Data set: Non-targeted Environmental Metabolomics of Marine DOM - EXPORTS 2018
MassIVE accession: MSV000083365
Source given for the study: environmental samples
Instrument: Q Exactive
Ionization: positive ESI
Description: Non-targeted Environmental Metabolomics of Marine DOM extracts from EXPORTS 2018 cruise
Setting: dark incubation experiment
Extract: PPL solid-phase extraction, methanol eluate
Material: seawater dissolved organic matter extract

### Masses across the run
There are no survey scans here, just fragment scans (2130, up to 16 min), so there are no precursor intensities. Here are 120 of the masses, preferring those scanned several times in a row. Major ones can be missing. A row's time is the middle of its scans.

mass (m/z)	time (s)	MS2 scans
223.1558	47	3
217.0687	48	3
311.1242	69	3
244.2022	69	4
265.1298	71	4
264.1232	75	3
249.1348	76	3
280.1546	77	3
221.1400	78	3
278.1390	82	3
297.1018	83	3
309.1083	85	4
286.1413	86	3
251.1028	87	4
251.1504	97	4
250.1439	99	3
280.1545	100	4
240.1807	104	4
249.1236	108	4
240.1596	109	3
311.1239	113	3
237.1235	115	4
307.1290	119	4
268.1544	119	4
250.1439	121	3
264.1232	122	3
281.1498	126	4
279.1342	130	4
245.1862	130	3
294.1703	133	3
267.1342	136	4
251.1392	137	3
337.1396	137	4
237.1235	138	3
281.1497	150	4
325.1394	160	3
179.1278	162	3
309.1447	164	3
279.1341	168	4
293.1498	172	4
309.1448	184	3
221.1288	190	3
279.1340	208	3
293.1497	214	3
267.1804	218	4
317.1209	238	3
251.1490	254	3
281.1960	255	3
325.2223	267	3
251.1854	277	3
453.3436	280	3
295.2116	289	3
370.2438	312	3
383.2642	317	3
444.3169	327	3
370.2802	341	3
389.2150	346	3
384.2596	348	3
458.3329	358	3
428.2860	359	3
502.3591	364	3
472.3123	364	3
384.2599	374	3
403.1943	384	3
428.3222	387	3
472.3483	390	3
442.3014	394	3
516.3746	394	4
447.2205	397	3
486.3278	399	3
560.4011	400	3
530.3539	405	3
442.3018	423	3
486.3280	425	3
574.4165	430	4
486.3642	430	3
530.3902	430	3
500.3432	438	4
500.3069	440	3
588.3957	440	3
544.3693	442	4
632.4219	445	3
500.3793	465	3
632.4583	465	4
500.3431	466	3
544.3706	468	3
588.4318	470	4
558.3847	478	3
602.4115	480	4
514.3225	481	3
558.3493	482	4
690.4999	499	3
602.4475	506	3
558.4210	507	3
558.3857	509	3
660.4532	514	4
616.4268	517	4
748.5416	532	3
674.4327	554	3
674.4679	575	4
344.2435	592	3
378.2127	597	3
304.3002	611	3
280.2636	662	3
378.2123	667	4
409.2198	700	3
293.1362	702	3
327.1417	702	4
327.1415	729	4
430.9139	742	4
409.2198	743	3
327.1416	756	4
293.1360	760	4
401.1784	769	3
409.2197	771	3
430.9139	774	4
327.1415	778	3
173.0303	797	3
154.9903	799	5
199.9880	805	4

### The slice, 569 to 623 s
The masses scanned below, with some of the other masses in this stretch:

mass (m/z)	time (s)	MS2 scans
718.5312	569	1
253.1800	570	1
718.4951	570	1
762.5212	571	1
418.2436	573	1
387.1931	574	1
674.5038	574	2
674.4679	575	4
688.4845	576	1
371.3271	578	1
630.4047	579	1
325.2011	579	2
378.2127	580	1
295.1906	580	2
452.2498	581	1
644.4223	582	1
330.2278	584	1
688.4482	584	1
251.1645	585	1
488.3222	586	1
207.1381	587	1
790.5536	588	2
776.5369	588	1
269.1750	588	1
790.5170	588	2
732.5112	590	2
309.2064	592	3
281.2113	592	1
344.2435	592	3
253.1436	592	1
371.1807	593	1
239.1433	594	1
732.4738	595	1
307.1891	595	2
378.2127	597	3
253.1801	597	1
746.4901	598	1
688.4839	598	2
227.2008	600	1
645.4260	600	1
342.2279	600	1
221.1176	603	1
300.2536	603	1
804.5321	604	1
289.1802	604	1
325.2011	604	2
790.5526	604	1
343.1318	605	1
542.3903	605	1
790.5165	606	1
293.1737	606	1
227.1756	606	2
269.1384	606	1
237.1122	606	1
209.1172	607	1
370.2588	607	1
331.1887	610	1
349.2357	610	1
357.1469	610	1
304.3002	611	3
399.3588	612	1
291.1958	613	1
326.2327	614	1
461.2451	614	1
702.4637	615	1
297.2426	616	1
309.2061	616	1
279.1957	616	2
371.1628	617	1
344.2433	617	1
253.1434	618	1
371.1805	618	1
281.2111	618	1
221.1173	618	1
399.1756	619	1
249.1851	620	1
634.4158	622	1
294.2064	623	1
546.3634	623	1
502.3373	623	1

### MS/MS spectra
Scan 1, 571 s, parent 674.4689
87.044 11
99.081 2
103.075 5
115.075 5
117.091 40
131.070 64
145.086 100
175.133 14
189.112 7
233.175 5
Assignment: Ion C32H68NO13+, likely [M+NH4]+ of C32H64O13; structure open.
Peak assignments: m/z 87.044 C4H7O2+; m/z 103.075 C5H11O2+; m/z 115.075 C6H11O2+; m/z 117.091 C6H13O2+; m/z 131.070 C6H11O3+; m/z 145.086 C7H13O3+; m/z 175.133 C9H19O3+; m/z 189.112 C9H17O4+; m/z 233.175 C12H25O4+

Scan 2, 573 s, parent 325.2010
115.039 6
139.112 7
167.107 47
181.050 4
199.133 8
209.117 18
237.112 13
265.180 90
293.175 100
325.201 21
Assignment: Composition C18H29O5+; not identified further.
Peak assignments: m/z 115.039 C5H7O3+; m/z 139.112 C9H15O+; m/z 167.107 C10H15O2+; m/z 181.050 C9H9O4+; m/z 199.133 C11H19O3+; m/z 209.117 C12H17O3+; m/z 237.112 C13H17O4+ loss of C5H12O; m/z 265.180 C16H25O3+ loss of C2H4O2; m/z 293.175 C17H25O4+ loss of CH4O; m/z 325.201 C18H29O5+ precursor

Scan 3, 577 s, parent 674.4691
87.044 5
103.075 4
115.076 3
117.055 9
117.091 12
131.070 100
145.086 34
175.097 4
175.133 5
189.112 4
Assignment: Ion C32H68NO13+, likely [M+NH4]+ of C32H64O13; structure open.
Peak assignments: m/z 87.044 C4H7O2+; m/z 117.055 C5H9O3+; m/z 117.091 C6H13O2+; m/z 131.070 C6H11O3+; m/z 145.086 C7H13O3+; m/z 175.133 C9H19O3+; m/z 189.112 C9H17O4+

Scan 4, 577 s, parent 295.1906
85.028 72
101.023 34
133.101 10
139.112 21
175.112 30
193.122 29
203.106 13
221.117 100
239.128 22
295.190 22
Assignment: Ion C17H27O4+, likely [M+H]+ of C17H26O4; structure open.
Peak assignments: m/z 85.028 C4H5O2+; m/z 101.023 C4H5O3+; m/z 133.101 C10H13+; m/z 139.112 C9H15O+; m/z 175.112 C12H15O+; m/z 193.122 C12H17O2+; m/z 221.117 C13H17O3+ loss of C4H10O; m/z 239.128 C13H19O4+ loss of C4H8; m/z 295.190 C17H27O4+ precursor

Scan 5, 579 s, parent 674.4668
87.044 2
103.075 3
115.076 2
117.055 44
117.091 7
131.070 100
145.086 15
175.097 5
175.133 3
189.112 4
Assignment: Ion C32H68NO13+, likely [M+NH4]+ of C32H64O13; structure open.
Peak assignments: m/z 117.055 C5H9O3+; m/z 117.091 C6H13O2+; m/z 131.070 C6H11O3+; m/z 145.086 C7H13O3+; m/z 175.097 C8H15O4+

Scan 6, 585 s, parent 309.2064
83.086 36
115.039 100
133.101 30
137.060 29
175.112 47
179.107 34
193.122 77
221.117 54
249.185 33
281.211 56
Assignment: Composition C18H29O4+; not identified further.
Peak assignments: m/z 83.086 C6H11+; m/z 115.039 C5H7O3+; m/z 133.101 C10H13+; m/z 137.060 C8H9O2+; m/z 175.112 C12H15O+; m/z 179.107 C11H15O2+; m/z 193.122 C12H17O2+; m/z 221.117 C13H17O3+ loss of C5H12O; m/z 249.185 C16H25O2+ loss of C2H4O2; m/z 281.211 C17H29O3+ loss of CO

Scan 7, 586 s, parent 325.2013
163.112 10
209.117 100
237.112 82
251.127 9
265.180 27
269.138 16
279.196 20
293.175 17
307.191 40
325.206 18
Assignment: Composition C18H29O5+; not identified further.
Peak assignments: m/z 163.112 C11H15O+; m/z 209.117 C12H17O3+; m/z 237.112 C13H17O4+ loss of C5H12O; m/z 251.127 C14H19O4+ loss of C4H10O; m/z 265.180 C16H25O3+ loss of C2H4O2; m/z 269.138 C14H21O5+ loss of C4H8; m/z 279.196 C17H27O3+ loss of CH2O2; m/z 293.175 C17H25O4+ loss of CH4O; m/z 307.191 C18H27O4+ loss of H2O

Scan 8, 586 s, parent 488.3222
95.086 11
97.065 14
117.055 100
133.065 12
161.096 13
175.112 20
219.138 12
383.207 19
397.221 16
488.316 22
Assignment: Tentative formulas, best first: C25H46NO8+ 0.65. If C25H46NO8+: assigned product ions: 219.138 C14H19O2+, 175.112 C12H15O+, 161.096 C11H13O+, 133.065 C9H9O+, 117.055 C5H9O3+, 97.065 C6H9O+, 95.086 C7H11+.

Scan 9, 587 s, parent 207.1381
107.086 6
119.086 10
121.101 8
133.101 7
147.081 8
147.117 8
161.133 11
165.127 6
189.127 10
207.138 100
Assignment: Composition C13H19O2+; not identified further.
Peak assignments: m/z 107.086 C8H11+; m/z 119.086 C9H11+ loss of C4H8O2; m/z 121.101 C9H13+ loss of C4H6O2; m/z 133.101 C10H13+ loss of C3H6O2; m/z 147.081 C10H11O+ loss of C3H8O; m/z 147.117 C11H15+ loss of C2H4O2; m/z 161.133 C12H17+ loss of CH2O2; m/z 165.127 C11H17O+ loss of C2H2O; m/z 189.127 C13H17O+ loss of H2O; m/z 207.138 C13H19O2+ precursor

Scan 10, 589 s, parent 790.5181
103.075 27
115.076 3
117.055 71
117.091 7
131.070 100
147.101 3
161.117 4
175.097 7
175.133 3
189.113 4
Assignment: Fragments with one fitting formula: 131.070 C6H11O3+, 117.091 C6H13O2+, 117.055 C5H9O3+, 103.075 C5H11O2+.

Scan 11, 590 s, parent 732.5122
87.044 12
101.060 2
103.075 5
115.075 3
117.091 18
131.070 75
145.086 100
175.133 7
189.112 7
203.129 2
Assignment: Fragments with one fitting formula: 145.086 C7H13O3+, 131.070 C6H11O3+, 117.091 C6H13O2+, 87.044 C4H7O2+. Tentative formulas, best first: C46H71NO4P+ 0.08.

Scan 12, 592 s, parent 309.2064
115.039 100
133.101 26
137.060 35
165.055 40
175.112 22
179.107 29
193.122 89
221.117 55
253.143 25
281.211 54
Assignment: Composition C18H29O4+; not identified further.
Peak assignments: m/z 115.039 C5H7O3+; m/z 133.101 C10H13+; m/z 137.060 C8H9O2+; m/z 165.055 C9H9O3+; m/z 175.112 C12H15O+; m/z 179.107 C11H15O2+; m/z 193.122 C12H17O2+; m/z 221.117 C13H17O3+ loss of C5H12O; m/z 253.143 C14H21O4+ loss of C4H8; m/z 281.211 C17H29O3+ loss of CO

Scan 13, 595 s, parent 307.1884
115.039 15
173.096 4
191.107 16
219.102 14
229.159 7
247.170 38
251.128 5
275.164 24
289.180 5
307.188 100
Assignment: Ion C16H28NaO4+, likely [M+Na]+ of C16H28O4; structure open. A better scan would help confirm this.
Peak assignments: m/z 115.039 C5H7O3+; m/z 229.159 C16H21O+; m/z 247.170 C16H23O2+; m/z 307.188 C16H28NaO4+ precursor

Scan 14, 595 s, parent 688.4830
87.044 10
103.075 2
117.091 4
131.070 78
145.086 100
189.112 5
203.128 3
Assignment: Ion C33H70NO13+, likely [M+NH4]+ of C33H66O13; structure open.
Peak assignments: m/z 87.044 C4H7O2+; m/z 131.070 C6H11O3+; m/z 145.086 C7H13O3+; m/z 189.112 C9H17O4+

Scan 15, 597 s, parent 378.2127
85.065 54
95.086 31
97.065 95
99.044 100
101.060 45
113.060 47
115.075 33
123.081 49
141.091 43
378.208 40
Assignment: Composition C17H32NO8+; not identified further.
Ranked candidates for C17H28O8 [M+NH4]+: C(OCC(COCC1CO1)(COCC1CO1)COCC1CO1)C1CO1 0.25; something else 0.75
Peak assignments: m/z 85.065 C5H9O+; m/z 95.086 C7H11+; m/z 97.065 C6H9O+; m/z 99.044 C5H7O2+; m/z 101.060 C5H9O2+; m/z 113.060 C6H9O2+; m/z 115.075 C6H11O2+; m/z 123.081 C8H11O+; m/z 141.091 C8H13O2+

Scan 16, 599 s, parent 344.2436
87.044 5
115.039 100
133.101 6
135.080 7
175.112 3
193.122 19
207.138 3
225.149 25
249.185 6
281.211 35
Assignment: Best ion formula, uncertain: C18H34NO5+.
Peak assignments: m/z 87.044 C4H7O2+; m/z 115.039 C5H7O3+; m/z 133.101 C10H13+; m/z 135.080 C9H11O+; m/z 225.149 C13H21O3+; m/z 249.185 C16H25O2+; m/z 281.211 C17H29O3+ loss of CH5NO2

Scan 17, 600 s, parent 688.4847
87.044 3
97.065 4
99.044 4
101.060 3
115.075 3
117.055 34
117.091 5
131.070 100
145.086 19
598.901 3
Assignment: Ion C33H70NO13+, likely [M+NH4]+ of C33H66O13; structure open.
Peak assignments: m/z 117.055 C5H9O3+; m/z 117.091 C6H13O2+; m/z 131.070 C6H11O3+; m/z 145.086 C7H13O3+

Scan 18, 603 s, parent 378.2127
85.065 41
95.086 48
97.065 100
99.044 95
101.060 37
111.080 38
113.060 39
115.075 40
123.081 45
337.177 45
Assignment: Composition C17H32NO8+; not identified further.
Ranked candidates for C17H28O8 [M+NH4]+: C(OCC(COCC1CO1)(COCC1CO1)COCC1CO1)C1CO1 0.25; something else 0.75
Peak assignments: m/z 85.065 C5H9O+; m/z 95.086 C7H11+; m/z 97.065 C6H9O+; m/z 99.044 C5H7O2+; m/z 101.060 C5H9O2+; m/z 111.080 C7H11O+; m/z 113.060 C6H9O2+; m/z 115.075 C6H11O2+; m/z 123.081 C8H11O+

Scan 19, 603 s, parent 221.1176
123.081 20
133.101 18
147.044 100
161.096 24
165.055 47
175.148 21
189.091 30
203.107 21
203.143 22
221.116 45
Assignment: Composition C13H17O3+; not identified further.
Peak assignments: m/z 123.081 C8H11O+ loss of C5H6O2; m/z 133.101 C10H13+ loss of C3H4O3; m/z 147.044 C9H7O2+ loss of C4H10O; m/z 161.096 C11H13O+ loss of C2H4O2; m/z 165.055 C9H9O3+ loss of C4H8; m/z 189.091 C12H13O2+ loss of CH4O; m/z 203.107 C13H15O2+ loss of H2O; m/z 221.116 C13H17O3+ precursor

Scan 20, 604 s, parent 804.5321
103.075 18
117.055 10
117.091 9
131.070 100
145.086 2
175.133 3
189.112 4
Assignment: Fragments with one fitting formula: 131.070 C6H11O3+, 117.091 C6H13O2+, 117.055 C5H9O3+, 103.075 C5H11O2+.

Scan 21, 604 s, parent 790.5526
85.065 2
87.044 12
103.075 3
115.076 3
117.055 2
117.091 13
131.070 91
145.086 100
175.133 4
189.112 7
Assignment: Best ion formula, uncertain: C38H80NO15+. The call may need more than this one scan.
Peak assignments: m/z 87.044 C4H7O2+; m/z 117.091 C6H13O2+; m/z 131.070 C6H11O3+; m/z 145.086 C7H13O3+; m/z 175.133 C9H19O3+; m/z 189.112 C9H17O4+

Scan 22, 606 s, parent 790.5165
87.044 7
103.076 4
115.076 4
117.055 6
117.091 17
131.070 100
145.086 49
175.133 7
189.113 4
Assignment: Fragments with one fitting formula: 145.086 C7H13O3+, 131.070 C6H11O3+, 117.091 C6H13O2+, 117.055 C5H9O3+, 87.044 C4H7O2+.

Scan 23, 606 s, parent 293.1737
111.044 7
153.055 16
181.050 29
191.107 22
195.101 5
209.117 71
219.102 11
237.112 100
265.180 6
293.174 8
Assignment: Ion C17H25O4+, likely [M+H]+ of C17H24O4; structure open.
Peak assignments: m/z 111.044 C6H7O2+; m/z 153.055 C8H9O3+; m/z 181.050 C9H9O4+; m/z 191.107 C12H15O2+; m/z 195.101 C11H15O3+ loss of C6H10O; m/z 209.117 C12H17O3+ loss of C5H8O; m/z 219.102 C13H15O3+ loss of C4H10O; m/z 237.112 C13H17O4+ loss of C4H8; m/z 265.180 C16H25O3+ loss of CO; m/z 293.174 C17H25O4+ precursor

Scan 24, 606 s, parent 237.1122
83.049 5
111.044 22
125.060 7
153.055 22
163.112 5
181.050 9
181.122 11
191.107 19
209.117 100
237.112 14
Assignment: Composition C13H17O4+; not identified further.
Peak assignments: m/z 83.049 C5H7O+; m/z 111.044 C6H7O2+; m/z 125.060 C7H9O2+; m/z 153.055 C8H9O3+ loss of C5H8O; m/z 163.112 C11H15O+ loss of C2H2O3; m/z 181.050 C9H9O4+ loss of C4H8; m/z 181.122 C11H17O2+ loss of C2O2; m/z 191.107 C12H15O2+ loss of CH2O2; m/z 209.117 C12H17O3+ loss of CO; m/z 237.112 C13H17O4+ precursor

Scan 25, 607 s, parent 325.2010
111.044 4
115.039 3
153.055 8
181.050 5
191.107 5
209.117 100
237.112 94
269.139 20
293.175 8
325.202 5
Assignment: Best ion formula, uncertain: C18H29O5+.
Peak assignments: m/z 111.044 C6H7O2+; m/z 153.055 C8H9O3+; m/z 181.050 C9H9O4+; m/z 191.107 C12H15O2+; m/z 209.117 C12H17O3+; m/z 237.112 C13H17O4+ loss of C5H12O; m/z 269.139 C14H21O5+ loss of C4H8; m/z 293.175 C17H25O4+ loss of CH4O; m/z 325.202 C18H29O5+ precursor

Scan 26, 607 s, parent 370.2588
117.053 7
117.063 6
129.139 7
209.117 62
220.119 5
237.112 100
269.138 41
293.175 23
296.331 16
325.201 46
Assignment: Best ion formula, uncertain: C20H36NO5+.
Peak assignments: m/z 209.117 C12H17O3+; m/z 220.119 C9H18NO5+; m/z 269.138 C14H21O5+; m/z 293.175 C17H25O4+; m/z 325.201 C18H29O5+ loss of C2H7N

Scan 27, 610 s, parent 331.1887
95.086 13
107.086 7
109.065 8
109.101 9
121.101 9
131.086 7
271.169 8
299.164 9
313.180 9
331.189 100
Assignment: Best ion formula, uncertain: C18H28NaO4+. Another ion of the same compound would help confirm this.
Peak assignments: m/z 95.086 C7H11+; m/z 107.086 C8H11+; m/z 109.065 C7H9O+; m/z 109.101 C8H13+; m/z 121.101 C9H13+; m/z 131.086 C10H11+; m/z 271.169 C18H23O2+; m/z 331.189 C18H28NaO4+ precursor

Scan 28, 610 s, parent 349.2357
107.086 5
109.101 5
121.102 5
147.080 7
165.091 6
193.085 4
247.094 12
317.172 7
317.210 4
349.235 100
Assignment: Precursor loses CH4O to 317.210. Fragments with one fitting formula: 165.091 C10H13O2+, 121.102 C9H13+, 109.101 C8H13+, 107.086 C8H11+.

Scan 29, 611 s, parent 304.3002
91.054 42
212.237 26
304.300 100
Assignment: Composition C21H38N+; not identified further. Likely class: Benzene and substituted derivatives.
Peak assignments: m/z 91.054 C7H7+; m/z 212.237 C14H30N+ loss of C7H8; m/z 304.300 C21H38N+ precursor

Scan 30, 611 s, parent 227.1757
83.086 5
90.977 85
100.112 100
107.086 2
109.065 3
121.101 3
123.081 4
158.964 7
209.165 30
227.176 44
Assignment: Tentatively 1,8-diazacyclotetradecane-2,7-dione, O=C1CCCCC(=O)NCCCCCCN1 (C12H22N2O2, [M+H]+). A better scan would help confirm this.
Ranked candidates for C12H22N2O2 [M+H]+: 1,8-diazacyclotetradecane-2,7-dione, O=C1CCCCC(=O)NCCCCCCN1 0.59; something else 0.41
Peak assignments: m/z 83.086 C6H11+; m/z 100.112 C6H14N+; m/z 209.165 C12H21N2O+ loss of H2O; m/z 227.176 C12H23N2O2+ precursor

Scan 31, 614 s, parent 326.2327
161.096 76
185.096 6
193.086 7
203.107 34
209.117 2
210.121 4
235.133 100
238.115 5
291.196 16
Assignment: Ion C18H32NO4+, likely [M+NH4]+ of C18H28O4; structure open. Some main peaks are unassigned, so the spectrum may be mixed.

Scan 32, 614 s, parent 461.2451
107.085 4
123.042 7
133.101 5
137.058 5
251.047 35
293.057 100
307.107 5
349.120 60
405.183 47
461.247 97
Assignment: Ion C26H38O5P+, likely [M+H]+ of C26H37O5P; structure open.
Peak assignments: m/z 107.085 C8H11+; m/z 133.101 C10H13+; m/z 251.047 C12H12O4P+; m/z 293.057 C14H14O5P+; m/z 349.120 C18H22O5P+; m/z 405.183 C22H30O5P+ loss of C4H8; m/z 461.247 C26H38O5P+ precursor

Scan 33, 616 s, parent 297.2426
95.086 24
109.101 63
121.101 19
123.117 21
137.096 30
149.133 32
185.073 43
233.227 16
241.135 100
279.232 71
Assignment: Composition C18H33O3+; not identified further.
Peak assignments: m/z 95.086 C7H11+; m/z 109.101 C8H13+; m/z 121.101 C9H13+; m/z 123.117 C9H15+; m/z 137.096 C9H13O+; m/z 149.133 C11H17+; m/z 233.227 C17H29+ loss of CH2O2 + H2O; m/z 279.232 C18H31O2+ loss of H2O

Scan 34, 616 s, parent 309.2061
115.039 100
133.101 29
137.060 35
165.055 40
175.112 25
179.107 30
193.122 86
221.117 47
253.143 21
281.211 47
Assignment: Composition C18H29O4+; not identified further.
Peak assignments: m/z 115.039 C5H7O3+; m/z 133.101 C10H13+; m/z 137.060 C8H9O2+; m/z 165.055 C9H9O3+; m/z 175.112 C12H15O+; m/z 179.107 C11H15O2+; m/z 193.122 C12H17O2+; m/z 221.117 C13H17O3+ loss of C5H12O; m/z 253.143 C14H21O4+ loss of C4H8; m/z 281.211 C17H29O3+ loss of CO

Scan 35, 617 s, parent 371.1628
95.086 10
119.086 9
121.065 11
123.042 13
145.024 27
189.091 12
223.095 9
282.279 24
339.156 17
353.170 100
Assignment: Fragments with one fitting formula: 121.065 C8H9O+, 119.086 C9H11+, 95.086 C7H11+.

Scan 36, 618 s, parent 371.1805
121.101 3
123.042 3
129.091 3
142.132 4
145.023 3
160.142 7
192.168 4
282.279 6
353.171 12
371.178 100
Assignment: Precursor loses H2O to 353.171. Fragments with one fitting formula: 129.091 C7H13O2+, 121.101 C9H13+.

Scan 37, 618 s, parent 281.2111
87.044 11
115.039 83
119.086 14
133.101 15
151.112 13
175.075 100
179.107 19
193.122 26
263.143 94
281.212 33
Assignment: Composition C17H29O3+; not identified further.

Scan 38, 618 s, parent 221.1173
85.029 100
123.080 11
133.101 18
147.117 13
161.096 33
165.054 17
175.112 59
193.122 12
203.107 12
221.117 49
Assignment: Composition C13H17O3+; not identified further.
Peak assignments: m/z 85.029 C4H5O2+; m/z 123.080 C8H11O+ loss of C5H6O2; m/z 133.101 C10H13+ loss of C3H4O3; m/z 147.117 C11H15+ loss of C2H2O3; m/z 161.096 C11H13O+ loss of C2H4O2; m/z 165.054 C9H9O3+ loss of C4H8; m/z 175.112 C12H15O+ loss of CH2O2; m/z 193.122 C12H17O2+ loss of CO; m/z 203.107 C13H15O2+ loss of H2O; m/z 221.117 C13H17O3+ precursor

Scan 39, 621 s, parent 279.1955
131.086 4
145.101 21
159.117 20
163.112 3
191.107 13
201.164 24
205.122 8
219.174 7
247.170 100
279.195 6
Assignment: Composition C17H27O3+; not identified further.
Peak assignments: m/z 145.101 C11H13+; m/z 159.117 C12H15+; m/z 191.107 C12H15O2+ loss of C5H12O; m/z 201.164 C15H21+ loss of C2H6O3; m/z 205.122 C13H17O2+ loss of C4H10O; m/z 219.174 C15H23O+ loss of C2H4O2; m/z 247.170 C16H23O2+ loss of CH4O; m/z 279.195 C17H27O3+ precursor

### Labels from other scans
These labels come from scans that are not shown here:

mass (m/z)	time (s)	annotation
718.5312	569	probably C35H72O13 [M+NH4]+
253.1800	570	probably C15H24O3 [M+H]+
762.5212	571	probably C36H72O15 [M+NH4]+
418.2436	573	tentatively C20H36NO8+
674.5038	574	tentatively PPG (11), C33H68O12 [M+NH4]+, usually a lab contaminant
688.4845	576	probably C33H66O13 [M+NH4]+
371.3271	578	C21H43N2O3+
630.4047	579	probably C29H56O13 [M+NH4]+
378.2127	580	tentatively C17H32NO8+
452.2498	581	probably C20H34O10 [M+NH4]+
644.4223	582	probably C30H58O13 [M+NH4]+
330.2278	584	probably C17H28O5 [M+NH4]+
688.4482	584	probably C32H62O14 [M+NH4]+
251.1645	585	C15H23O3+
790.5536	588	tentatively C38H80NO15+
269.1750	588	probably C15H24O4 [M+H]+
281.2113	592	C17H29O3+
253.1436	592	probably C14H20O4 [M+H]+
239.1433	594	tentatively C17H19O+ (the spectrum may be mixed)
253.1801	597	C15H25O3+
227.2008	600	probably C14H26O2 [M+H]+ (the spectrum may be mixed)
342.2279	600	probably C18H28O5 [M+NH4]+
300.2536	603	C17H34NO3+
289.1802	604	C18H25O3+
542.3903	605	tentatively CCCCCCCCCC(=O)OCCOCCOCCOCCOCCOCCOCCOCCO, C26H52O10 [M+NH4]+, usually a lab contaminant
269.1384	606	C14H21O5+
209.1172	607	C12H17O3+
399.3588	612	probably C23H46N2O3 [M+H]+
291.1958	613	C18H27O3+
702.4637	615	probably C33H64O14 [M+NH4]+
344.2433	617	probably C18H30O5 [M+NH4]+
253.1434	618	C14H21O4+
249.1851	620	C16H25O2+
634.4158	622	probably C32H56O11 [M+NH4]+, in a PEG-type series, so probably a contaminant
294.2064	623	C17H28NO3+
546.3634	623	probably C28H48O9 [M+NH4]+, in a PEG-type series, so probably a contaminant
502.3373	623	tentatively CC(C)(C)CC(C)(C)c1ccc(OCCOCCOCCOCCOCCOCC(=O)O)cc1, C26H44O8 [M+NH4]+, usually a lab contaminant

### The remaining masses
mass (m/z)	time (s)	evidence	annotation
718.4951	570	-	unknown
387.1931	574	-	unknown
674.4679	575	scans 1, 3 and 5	probably C32H64O13 [M+NH4]+
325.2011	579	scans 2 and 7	C18H29O5+
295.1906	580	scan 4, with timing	probably [M+H-H2O]+ of the molecule that gives 330.2278 (C17H28O5)
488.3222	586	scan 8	unknown
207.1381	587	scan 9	C13H19O2+
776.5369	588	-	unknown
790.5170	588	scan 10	unknown
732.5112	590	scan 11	unknown
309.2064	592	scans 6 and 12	C18H29O4+
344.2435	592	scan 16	tentatively C18H34NO5+
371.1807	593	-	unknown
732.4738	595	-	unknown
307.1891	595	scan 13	probably C16H28O4 [M+Na]+
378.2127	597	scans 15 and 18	C17H32NO8+
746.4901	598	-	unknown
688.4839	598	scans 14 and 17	probably C33H66O13 [M+NH4]+
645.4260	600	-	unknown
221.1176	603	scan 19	C13H17O3+
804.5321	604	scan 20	unknown
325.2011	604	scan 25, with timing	probably [M+H]+ of the molecule that gives 342.2279 (C18H28O5)
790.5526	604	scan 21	tentatively C38H80NO15+
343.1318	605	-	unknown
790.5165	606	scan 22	unknown
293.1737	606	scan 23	probably C17H24O4 [M+H]+
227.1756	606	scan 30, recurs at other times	tentatively 1,8-diazacyclotetradecane-2,7-dione, C12H22N2O2 [M+H]+, usually a lab contaminant (perhaps background, or a peak's tail)
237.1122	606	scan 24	C13H17O4+
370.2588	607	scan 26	tentatively C20H36NO5+, in a PEG-type series, so probably a contaminant
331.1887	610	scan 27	tentatively C18H28NaO4+
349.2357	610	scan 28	unknown
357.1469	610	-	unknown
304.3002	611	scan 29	C21H38N+
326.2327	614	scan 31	probably C18H28O4 [M+NH4]+ (the spectrum may be mixed), in a PEG-type series, so probably a contaminant
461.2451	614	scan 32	probably C26H37O5P [M+H]+
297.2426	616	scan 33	C18H33O3+
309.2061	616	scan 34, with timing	probably [M+H-H2O]+ of the molecule that gives 344.2433 (C18H30O5)
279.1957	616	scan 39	C17H27O3+
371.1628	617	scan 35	unknown
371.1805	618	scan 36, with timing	probably [M+2Na-H]+ of the molecule that gives 344.2433 (C18H30O5)
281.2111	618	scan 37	probably C17H29O3+
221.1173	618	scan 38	C13H17O3+
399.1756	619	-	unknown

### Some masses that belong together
- At 584 s, 2 masses probably come from one molecule, C17H28O5: 330.2278 [M+NH4]+ and 295.1906 [M+H-H2O]+.
- At 600 s, 2 masses probably come from one molecule, C18H28O5: 342.2279 [M+NH4]+ and 325.2011 [M+H]+.
- At 617 s, 3 masses probably come from one molecule, C18H30O5: 344.2433 [M+NH4]+, 309.2061 [M+H-H2O]+ and 371.1805 [M+2Na-H]+.